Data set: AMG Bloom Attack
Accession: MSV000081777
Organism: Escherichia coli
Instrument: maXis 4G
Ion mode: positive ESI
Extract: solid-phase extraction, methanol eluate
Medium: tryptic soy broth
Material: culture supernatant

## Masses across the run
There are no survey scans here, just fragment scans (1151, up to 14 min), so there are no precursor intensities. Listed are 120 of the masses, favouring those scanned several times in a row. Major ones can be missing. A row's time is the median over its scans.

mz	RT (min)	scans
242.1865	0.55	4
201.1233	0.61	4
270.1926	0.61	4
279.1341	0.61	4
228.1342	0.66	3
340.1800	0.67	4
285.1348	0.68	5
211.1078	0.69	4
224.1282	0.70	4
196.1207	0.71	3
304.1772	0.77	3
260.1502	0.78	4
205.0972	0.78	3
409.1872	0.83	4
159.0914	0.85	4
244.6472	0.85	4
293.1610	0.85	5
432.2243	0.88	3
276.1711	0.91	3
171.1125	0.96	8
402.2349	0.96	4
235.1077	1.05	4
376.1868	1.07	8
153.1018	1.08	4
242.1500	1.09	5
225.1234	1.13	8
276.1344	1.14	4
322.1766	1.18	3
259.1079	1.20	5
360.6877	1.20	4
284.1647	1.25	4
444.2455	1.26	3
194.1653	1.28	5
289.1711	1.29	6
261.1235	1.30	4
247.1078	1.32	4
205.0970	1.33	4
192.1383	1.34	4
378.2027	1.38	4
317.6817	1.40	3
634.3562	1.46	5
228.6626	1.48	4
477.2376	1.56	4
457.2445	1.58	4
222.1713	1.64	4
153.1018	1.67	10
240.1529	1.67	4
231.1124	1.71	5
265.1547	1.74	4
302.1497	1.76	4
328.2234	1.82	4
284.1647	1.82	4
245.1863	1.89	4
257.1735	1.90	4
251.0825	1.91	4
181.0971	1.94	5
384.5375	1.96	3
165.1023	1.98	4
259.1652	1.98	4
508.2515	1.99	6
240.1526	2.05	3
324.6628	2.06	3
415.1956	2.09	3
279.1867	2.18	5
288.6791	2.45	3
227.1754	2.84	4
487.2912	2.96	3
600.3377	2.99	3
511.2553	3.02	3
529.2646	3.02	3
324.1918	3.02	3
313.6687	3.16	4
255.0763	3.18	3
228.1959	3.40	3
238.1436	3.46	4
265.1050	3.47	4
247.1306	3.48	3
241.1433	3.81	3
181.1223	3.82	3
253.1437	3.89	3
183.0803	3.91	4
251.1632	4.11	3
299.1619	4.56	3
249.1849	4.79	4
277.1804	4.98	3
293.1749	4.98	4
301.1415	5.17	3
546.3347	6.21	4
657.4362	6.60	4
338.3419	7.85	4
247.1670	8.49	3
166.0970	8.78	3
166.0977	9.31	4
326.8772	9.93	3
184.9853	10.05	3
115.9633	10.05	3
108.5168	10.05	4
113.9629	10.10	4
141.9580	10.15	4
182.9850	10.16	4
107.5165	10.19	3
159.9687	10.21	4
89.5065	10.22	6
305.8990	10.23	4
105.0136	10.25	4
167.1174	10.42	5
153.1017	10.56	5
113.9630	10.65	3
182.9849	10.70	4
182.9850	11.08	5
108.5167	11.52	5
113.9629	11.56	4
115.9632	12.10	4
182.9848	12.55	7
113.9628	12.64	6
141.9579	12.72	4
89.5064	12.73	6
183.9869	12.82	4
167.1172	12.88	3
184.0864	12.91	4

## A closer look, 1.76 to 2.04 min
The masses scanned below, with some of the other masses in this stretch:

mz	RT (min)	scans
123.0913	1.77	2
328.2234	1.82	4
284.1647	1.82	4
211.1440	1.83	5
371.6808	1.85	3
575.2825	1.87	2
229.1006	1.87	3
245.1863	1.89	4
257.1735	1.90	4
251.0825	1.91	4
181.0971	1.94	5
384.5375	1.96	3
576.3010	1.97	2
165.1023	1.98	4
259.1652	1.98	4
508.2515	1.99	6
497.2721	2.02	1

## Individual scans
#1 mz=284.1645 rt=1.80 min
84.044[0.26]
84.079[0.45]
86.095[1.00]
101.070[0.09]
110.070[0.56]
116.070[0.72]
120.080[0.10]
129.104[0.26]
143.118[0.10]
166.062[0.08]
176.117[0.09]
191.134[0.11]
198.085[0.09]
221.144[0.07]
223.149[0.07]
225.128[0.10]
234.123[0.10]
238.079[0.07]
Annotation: Ranked ion formulas (unconfirmed): C10H26N3O4S+ 0.09. Small ions: 116.070 C5H10NO2+, 86.095 C5H12N+, 84.079 C5H10N+.

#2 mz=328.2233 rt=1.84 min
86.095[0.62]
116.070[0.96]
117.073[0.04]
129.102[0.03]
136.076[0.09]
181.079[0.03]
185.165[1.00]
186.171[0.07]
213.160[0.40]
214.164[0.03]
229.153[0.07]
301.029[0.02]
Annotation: C16H30N3O4+; most likely C16H29N3O4 as [M+H]+. No structure assigned. Estimated probability 0.97.
Annotated peaks: 229.153 C11H21N2O3+ (C5H9NO lost); 213.160 C11H21N2O2+ (C5H9NO2 lost); 185.165 C10H21N2O+ (C6H9NO3 lost); 136.076 C8H10NO+ (C8H20N2O3 lost); 116.070 C5H10NO2+; 86.095 C5H12N+
Candidates for C16H29N3O4 [M+H]+, with the chance of each: Ile-Val-Pro, CCC(C)C(N)C(=O)NC(C(=O)N1CCCC1C(=O)O)C(C)C 10%; Val-Ile-Pro, CCC(C)C(NC(=O)C(N)C(C)C)C(=O)N1CCCC1C(=O)O 8%; Leu-Val-Pro, CC(C)CC(N)C(=O)NC(C(=O)N1CCCC1C(=O)O)C(C)C 6%; Val-Leu-Pro, CC(C)CC(NC(=O)C(N)C(C)C)C(=O)N1CCCC1C(=O)O 4%; something else 72%

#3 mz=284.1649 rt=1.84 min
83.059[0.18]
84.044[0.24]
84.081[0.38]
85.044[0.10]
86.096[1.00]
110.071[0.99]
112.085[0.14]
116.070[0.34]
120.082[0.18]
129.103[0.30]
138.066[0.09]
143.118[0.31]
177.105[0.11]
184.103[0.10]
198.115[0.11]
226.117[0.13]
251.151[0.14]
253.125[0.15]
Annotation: Tentative composition C18H22NO2+. Estimated probability 0.60.
Annotated peaks: 120.082 C8H10N+ (C10H12O2 lost); 116.070 C5H10NO2+ (C13H12 lost); 86.096 C5H12N+ (C13H10O2 lost); 84.081 C5H10N+; 84.044 C4H6NO+

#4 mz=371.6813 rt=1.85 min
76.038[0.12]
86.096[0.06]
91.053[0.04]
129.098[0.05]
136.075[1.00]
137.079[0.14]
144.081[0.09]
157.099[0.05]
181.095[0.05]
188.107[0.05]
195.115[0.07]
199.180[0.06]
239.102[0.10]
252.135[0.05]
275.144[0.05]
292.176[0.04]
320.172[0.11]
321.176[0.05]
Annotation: Small ions: 86.096 C5H12N+, 76.038 C2H6NO2+.

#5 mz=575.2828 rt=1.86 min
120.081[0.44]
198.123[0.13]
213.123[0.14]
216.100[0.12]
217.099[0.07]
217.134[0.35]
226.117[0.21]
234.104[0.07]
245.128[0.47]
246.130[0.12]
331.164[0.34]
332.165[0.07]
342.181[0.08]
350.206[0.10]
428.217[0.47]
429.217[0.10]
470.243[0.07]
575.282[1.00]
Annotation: [M+H]+ of C27H38N6O8; probably NC(=O)CCC(NC(=O)C1CCCN1C(=O)C1CCCN1C(=O)C(N)Cc1ccccc1)C(=O)NC(CO)C(=O)O or a near isomer. Estimated probability 0.74.
Annotated peaks: 575.282 C27H39N6O8+ (precursor); 470.243 C24H32N5O5+ (C3H7NO3 lost); 245.128 C14H17N2O2+; 226.117 C10H16N3O3+; 217.134 C13H17N2O+; 217.099 C17H13+; 213.123 C10H17N2O3+; 198.123 C9H16N3O2+; 120.081 C8H10N+

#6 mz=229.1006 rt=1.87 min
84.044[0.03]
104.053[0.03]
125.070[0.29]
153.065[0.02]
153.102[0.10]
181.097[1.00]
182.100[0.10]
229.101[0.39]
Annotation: Tentatively cyclo(methionylpropyl), CSCCC1NC(=O)C2CCCN2C1=O or a related isomer (C10H16N2O2S, [M+H]+). Estimated probability 0.60.
Annotated peaks: 229.101 C10H17N2O2S+ (precursor); 181.097 C9H13N2O2+ (CH4S lost); 153.102 C8H13N2O+ (C2H4OS lost); 125.070 C6H9N2O+ (C4H8OS lost)

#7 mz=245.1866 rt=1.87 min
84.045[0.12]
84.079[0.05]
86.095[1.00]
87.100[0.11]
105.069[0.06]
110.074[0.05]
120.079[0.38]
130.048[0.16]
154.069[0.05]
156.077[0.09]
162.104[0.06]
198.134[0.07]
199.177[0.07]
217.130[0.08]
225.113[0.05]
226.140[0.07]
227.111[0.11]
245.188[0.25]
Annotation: C12H25N2O3+; most likely C12H24N2O3 as [M+H]+. No structure assigned. A better scan would help confirm this. Estimated probability 0.79.
Annotated peaks: 245.188 C12H25N2O3+ (precursor); 130.048 C5H8NO3+ (C7H17N lost); 120.079 C8H10N+; 105.069 C8H9+; 86.095 C5H12N+ (C7H13NO3 lost); 84.079 C5H10N+ (C7H15NO3 lost); 84.045 C4H6NO+ (C8H19NO2 lost)
Candidates for C12H24N2O3 [M+H]+, with the chance of each: Leucylleucine, CC(C)CC(N)C(=O)NC(CC(C)C)C(=O)O 6%; H-Leu-Ile-OH, CCC(C)C(NC(=O)C(N)CC(C)C)C(=O)O 5%; something else 89%

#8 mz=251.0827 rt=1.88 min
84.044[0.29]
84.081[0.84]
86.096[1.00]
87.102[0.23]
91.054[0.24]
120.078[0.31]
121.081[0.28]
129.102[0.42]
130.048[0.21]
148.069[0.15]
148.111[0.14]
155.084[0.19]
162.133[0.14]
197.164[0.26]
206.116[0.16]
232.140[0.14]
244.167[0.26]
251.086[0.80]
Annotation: Appears at about the same time as scan 6, and the two masses fit one molecule, C10H16N2O2S, as [M+H]+ there and [M+Na]+ here. Without that clue: Small ions: 86.096 C5H12N+, 84.081 C5H10N+.

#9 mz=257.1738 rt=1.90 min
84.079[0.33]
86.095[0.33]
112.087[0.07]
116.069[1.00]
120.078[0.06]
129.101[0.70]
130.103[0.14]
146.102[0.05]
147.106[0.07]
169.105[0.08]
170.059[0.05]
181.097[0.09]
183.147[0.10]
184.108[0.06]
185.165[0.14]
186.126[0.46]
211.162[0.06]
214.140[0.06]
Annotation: Small ions: 86.095 C5H12N+, 84.079 C5H10N+.

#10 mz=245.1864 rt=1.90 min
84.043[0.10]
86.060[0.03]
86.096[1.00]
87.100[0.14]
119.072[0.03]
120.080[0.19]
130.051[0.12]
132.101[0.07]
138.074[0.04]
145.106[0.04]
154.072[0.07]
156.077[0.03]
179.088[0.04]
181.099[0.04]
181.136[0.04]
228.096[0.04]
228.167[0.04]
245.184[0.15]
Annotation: C12H25N2O3+; most likely C12H24N2O3 as [M+H]+. No structure assigned. A better scan would help confirm this. Estimated probability 0.78.
Annotated peaks: 245.184 C12H25N2O3+ (precursor); 132.101 C6H14NO2+ (C6H11NO lost); 130.051 C5H8NO3+ (C7H17N lost); 120.080 C8H10N+; 86.096 C5H12N+ (C7H13NO3 lost); 84.043 C4H6NO+ (C8H19NO2 lost)
Candidates for C12H24N2O3 [M+H]+, with the chance of each: Leucylleucine, CC(C)CC(N)C(=O)NC(CC(C)C)C(=O)O 6%; H-Leu-Ile-OH, CCC(C)C(NC(=O)C(N)CC(C)C)C(=O)O 5%; something else 89%

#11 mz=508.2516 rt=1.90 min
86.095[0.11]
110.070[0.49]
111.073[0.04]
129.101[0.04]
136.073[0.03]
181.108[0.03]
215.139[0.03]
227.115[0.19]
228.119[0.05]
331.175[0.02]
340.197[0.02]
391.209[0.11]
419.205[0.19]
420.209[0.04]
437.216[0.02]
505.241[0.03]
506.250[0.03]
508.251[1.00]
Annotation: C22H34N7O7+; most likely C22H33N7O7 as [M+H]+. No structure assigned. Estimated probability 0.86.
Annotated peaks: 437.216 C19H29N6O6+ (C3H5NO lost); 419.205 C19H27N6O5+ (C3H7NO2 lost); 391.209 C18H27N6O4+ (C4H7NO3 lost); 340.197 C15H26N5O4+ (C7H8N2O3 lost); 215.139 C10H19N2O3+; 129.101 C6H13N2O+; 110.070 C5H8N3+; 86.095 C5H12N+
Candidates for C22H33N7O7 [M+H]+, with the chance of each: CC(C)CC(NC(=O)CNC(=O)C1CCC(=O)N1)C(=O)NC(Cc1cnc[nH]1)C(=O)NC(C)C(=O)O (in silico) 12%; CCC(C)C(NC(=O)CNC(=O)C1CCC(=O)N1)C(=O)NC(Cc1cnc[nH]1)C(=O)NC(C)C(=O)O (in silico) 7%; something else 81%

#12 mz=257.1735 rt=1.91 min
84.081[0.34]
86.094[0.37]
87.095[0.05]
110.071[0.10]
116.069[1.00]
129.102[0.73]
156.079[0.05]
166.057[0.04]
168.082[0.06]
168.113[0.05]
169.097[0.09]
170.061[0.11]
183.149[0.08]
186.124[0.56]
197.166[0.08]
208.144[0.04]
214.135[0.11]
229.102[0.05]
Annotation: Small ions: 84.081 C5H10N+.

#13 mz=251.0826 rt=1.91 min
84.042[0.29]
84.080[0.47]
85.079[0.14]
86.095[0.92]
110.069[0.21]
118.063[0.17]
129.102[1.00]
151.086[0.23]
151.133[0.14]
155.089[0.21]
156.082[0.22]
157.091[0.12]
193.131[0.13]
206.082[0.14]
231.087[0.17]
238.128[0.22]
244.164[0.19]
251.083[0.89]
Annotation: Comes out with scan 6, and together they fit one molecule, C10H16N2O2S, as [M+H]+ there and [M+Na]+ here. The ion is then C10H16N2NaO2S+.
Annotated peaks: 251.083 C10H16N2NaO2S+ (precursor); 155.089 C9H15S+ (CHN2NaO2 lost); 151.086 C8H11N2O+ (C2H5NaOS lost); 129.102 C6H13N2O+ (C4H3NaOS lost); 118.063 C6H9NNa+ (C4H7NO2S lost); 86.095 C5H12N+ (C5H4NNaO2S lost); 84.080 C5H10N+ (C5H6NNaO2S lost); 84.042 C2H7NNaO+ (C8H9NOS lost)

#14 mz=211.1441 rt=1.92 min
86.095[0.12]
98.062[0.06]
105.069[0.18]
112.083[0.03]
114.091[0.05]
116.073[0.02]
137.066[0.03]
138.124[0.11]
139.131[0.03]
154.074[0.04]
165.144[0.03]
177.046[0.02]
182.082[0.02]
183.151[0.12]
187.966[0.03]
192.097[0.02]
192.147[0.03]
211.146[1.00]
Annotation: Ranked ion formulas (unconfirmed): C11H19N2O2+ 0.25. Small ions: 86.095 C5H12N+.

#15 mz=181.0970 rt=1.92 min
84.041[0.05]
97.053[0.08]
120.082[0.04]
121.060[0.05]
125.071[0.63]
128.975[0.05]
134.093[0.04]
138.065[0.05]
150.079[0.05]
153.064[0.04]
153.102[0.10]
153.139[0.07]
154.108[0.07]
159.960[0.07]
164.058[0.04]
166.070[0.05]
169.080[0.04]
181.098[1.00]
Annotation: Tentative composition C9H13N2O2+. May be an in-source fragment. Estimated probability 0.64.
Annotated peaks: 181.098 C9H13N2O2+ (precursor); 153.102 C8H13N2O+ (CO lost); 153.064 C7H9N2O2+ (C2H4 lost); 125.071 C6H9N2O+ (C3H4O lost)

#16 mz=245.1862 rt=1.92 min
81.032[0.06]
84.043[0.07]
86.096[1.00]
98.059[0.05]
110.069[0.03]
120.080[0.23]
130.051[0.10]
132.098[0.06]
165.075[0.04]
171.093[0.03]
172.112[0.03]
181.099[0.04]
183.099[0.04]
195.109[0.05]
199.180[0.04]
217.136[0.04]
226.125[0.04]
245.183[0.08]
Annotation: Ion formula C12H25N2O3+; adduct and structure open. A better scan would help confirm this. Estimated probability 0.96.
Annotated peaks: 245.183 C12H25N2O3+ (precursor); 199.180 C11H23N2O+ (CH2O2 lost); 130.051 C5H8NO3+ (C7H17N lost); 120.080 C8H10N+; 98.059 C5H8NO+ (C7H17NO2 lost); 86.096 C5H12N+ (C7H13NO3 lost); 84.043 C4H6NO+ (C8H19NO2 lost); 81.032 C5H5O+

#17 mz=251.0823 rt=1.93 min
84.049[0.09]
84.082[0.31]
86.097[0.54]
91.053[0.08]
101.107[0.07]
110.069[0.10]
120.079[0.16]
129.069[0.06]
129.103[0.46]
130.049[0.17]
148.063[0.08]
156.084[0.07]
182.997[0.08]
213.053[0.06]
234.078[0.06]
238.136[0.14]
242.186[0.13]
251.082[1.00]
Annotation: Comes out with scan 6, and the two masses fit one molecule, C10H16N2O2S, as [M+H]+ there and [M+Na]+ here. So this ion is probably C10H16N2NaO2S+.
Annotated peaks: 251.082 C10H16N2NaO2S+ (precursor); 156.084 C8H14NS+ (C2H2NNaO2 lost); 129.103 C6H13N2O+ (C4H3NaOS lost); 129.069 C10H9+; 120.079 C6H11NNa+ (C4H5NO2S lost); 101.107 C5H13N2+ (C5H3NaO2S lost); 86.097 C5H12N+ (C5H4NNaO2S lost)

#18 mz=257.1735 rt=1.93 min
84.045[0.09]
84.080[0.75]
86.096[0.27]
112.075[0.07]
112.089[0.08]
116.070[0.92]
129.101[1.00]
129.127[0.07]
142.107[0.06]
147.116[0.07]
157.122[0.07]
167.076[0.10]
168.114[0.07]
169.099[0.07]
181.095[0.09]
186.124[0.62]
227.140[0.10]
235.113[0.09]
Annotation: Small ions: 86.096 C5H12N+, 84.080 C5H10N+.

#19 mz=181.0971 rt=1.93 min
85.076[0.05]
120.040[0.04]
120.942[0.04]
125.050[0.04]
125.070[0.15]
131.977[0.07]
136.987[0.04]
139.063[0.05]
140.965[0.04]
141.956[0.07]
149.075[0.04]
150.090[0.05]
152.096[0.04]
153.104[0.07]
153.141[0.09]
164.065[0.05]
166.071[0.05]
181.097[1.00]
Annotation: Tentative composition C9H13N2O2+. May be an in-source fragment.

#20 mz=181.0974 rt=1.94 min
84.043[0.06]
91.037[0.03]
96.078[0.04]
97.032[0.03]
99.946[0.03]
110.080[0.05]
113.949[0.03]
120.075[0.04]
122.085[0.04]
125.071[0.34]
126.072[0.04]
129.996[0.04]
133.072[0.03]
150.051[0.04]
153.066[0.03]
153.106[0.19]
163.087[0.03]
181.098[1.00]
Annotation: Ion formula C9H13N2O2+; adduct and structure open. A better scan would help confirm this.

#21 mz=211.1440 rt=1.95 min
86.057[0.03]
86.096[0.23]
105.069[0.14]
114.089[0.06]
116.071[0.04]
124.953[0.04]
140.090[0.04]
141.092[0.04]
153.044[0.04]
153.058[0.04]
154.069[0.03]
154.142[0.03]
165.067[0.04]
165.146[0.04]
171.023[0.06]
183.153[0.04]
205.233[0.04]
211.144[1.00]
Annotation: C11H19N2O2+; most likely C11H18N2O2 as [M+H]+. No structure assigned.

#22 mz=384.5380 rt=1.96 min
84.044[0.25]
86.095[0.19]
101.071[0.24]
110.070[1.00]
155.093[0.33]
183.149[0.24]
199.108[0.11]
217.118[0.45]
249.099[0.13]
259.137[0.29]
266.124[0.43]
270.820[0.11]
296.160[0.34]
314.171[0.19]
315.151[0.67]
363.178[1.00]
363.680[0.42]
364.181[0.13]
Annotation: Small ions: 101.071 C4H9N2O+, 86.095 C5H12N+.

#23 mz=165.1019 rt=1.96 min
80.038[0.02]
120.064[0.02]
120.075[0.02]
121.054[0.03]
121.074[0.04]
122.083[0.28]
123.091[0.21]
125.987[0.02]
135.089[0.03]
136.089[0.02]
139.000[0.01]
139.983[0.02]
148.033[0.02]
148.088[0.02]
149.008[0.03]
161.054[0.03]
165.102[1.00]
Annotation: C9H13N2O+; most likely C9H12N2O as [M+H]+. No structure assigned. A better scan would help confirm this. Estimated probability 0.88.
Annotated peaks: 165.102 C9H13N2O+ (precursor); 123.091 C7H11N2+ (C2H2O lost); 121.074 C7H9N2+ (C2H4O lost)

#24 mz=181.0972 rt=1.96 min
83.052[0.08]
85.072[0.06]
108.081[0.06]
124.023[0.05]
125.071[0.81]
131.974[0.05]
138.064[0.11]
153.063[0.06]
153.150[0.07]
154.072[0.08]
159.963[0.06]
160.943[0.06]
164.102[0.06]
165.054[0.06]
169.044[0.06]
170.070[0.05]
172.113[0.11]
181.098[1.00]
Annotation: Tentative composition C9H13N2O2+. Estimated probability 0.64.
Annotated peaks: 181.098 C9H13N2O2+ (precursor); 125.071 C6H9N2O+ (C3H4O lost); 108.081 C7H10N+ (C2H3NO2 lost)

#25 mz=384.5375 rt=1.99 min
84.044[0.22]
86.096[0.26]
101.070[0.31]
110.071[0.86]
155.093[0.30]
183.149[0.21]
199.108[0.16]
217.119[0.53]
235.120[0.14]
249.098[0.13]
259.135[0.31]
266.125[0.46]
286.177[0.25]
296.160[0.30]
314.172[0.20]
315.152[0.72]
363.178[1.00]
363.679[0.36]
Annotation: Small ions: 101.070 C4H9N2O+, 86.096 C5H12N+.

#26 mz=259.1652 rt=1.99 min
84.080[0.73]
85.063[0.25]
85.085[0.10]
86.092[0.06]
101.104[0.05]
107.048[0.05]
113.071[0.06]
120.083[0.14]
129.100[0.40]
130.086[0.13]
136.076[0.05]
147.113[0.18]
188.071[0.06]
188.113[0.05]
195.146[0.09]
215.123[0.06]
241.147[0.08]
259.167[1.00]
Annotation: Tentative composition C12H23N2O4+. Estimated probability 0.63.
Annotated peaks: 259.167 C12H23N2O4+ (precursor); 147.113 C6H15N2O2+ (C6H8O2 lost); 136.076 C8H10NO+; 130.086 C6H12NO2+ (C6H11NO2 lost); 129.100 C6H13N2O+ (C6H10O3 lost); 113.071 C5H9N2O+ (C7H14O3 lost); 107.048 C7H7O+; 85.063 C5H9O+ (C7H14N2O3 lost); 84.080 C5H10N+ (C7H13NO4 lost)
Candidates for C12H22N2O4 [M+H]+, with the chance of each: N6-Cyclopentyloxycarbon-yl-lysine (Cyc), NC(CCCCNC(=O)OC1CCCC1)C(=O)O 13%; NCCCCC(NC(=O)C1CCOCC1)C(=O)O (in silico) 4%; something else 83%

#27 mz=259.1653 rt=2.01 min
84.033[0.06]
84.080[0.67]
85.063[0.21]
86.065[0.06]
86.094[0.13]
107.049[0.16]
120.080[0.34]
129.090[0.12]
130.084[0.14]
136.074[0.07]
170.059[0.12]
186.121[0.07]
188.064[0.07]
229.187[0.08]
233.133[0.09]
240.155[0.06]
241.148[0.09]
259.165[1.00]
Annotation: C12H23N2O4+; most likely C12H22N2O4 as [M+H]+. No structure assigned. Estimated probability 0.80. Likely class: Carboxylic acids and derivatives.
Annotated peaks: 259.165 C12H23N2O4+ (precursor); 136.074 C8H10NO+; 129.090 C7H13O2+ (C5H10N2O2 lost); 120.080 C8H10N+; 107.049 C7H7O+; 85.063 C5H9O+ (C7H14N2O3 lost); 84.080 C5H10N+ (C7H13NO4 lost)

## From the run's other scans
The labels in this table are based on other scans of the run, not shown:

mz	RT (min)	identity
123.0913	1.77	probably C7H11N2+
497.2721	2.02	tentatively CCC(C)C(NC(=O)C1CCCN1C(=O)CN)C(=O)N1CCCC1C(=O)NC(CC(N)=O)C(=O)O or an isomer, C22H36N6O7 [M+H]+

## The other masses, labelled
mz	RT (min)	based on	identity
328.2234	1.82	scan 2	probably C16H29N3O4 [M+H]+
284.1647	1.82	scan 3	tentatively C18H22NO2+
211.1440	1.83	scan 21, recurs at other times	probably C11H18N2O2 [M+H]+ (perhaps background, or a peak's tail)
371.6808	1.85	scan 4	unlabelled
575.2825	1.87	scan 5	likely NC(=O)CCC(NC(=O)C1CCCN1C(=O)C1CCCN1C(=O)C(N)Cc1ccccc1)C(=O)NC(CO)C(=O)O or an isomer, C27H38N6O8 [M+H]+
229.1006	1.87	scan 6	tentatively cyclo(methionylpropyl) or an isomer, C10H16N2O2S [M+H]+
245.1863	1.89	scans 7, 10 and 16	probably C12H24N2O3 [M+H]+
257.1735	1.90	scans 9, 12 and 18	unlabelled
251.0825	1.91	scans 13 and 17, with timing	probably [M+Na]+ of the molecule that gives 229.1006 (tentatively cyclo(methionylpropyl) or an isomer)
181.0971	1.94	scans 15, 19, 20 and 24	tentatively C9H13N2O2+
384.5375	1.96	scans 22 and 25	unlabelled
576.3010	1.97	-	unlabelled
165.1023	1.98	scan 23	probably C9H12N2O [M+H]+
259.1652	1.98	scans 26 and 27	probably C12H22N2O4 [M+H]+
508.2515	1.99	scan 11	probably C22H33N7O7 [M+H]+

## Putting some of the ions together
- At 1.87 min, 2 masses probably come from one molecule, tentatively cyclo(methionylpropyl) or an isomer (C10H16N2O2S): 229.1006 [M+H]+ and 251.0825 [M+Na]+.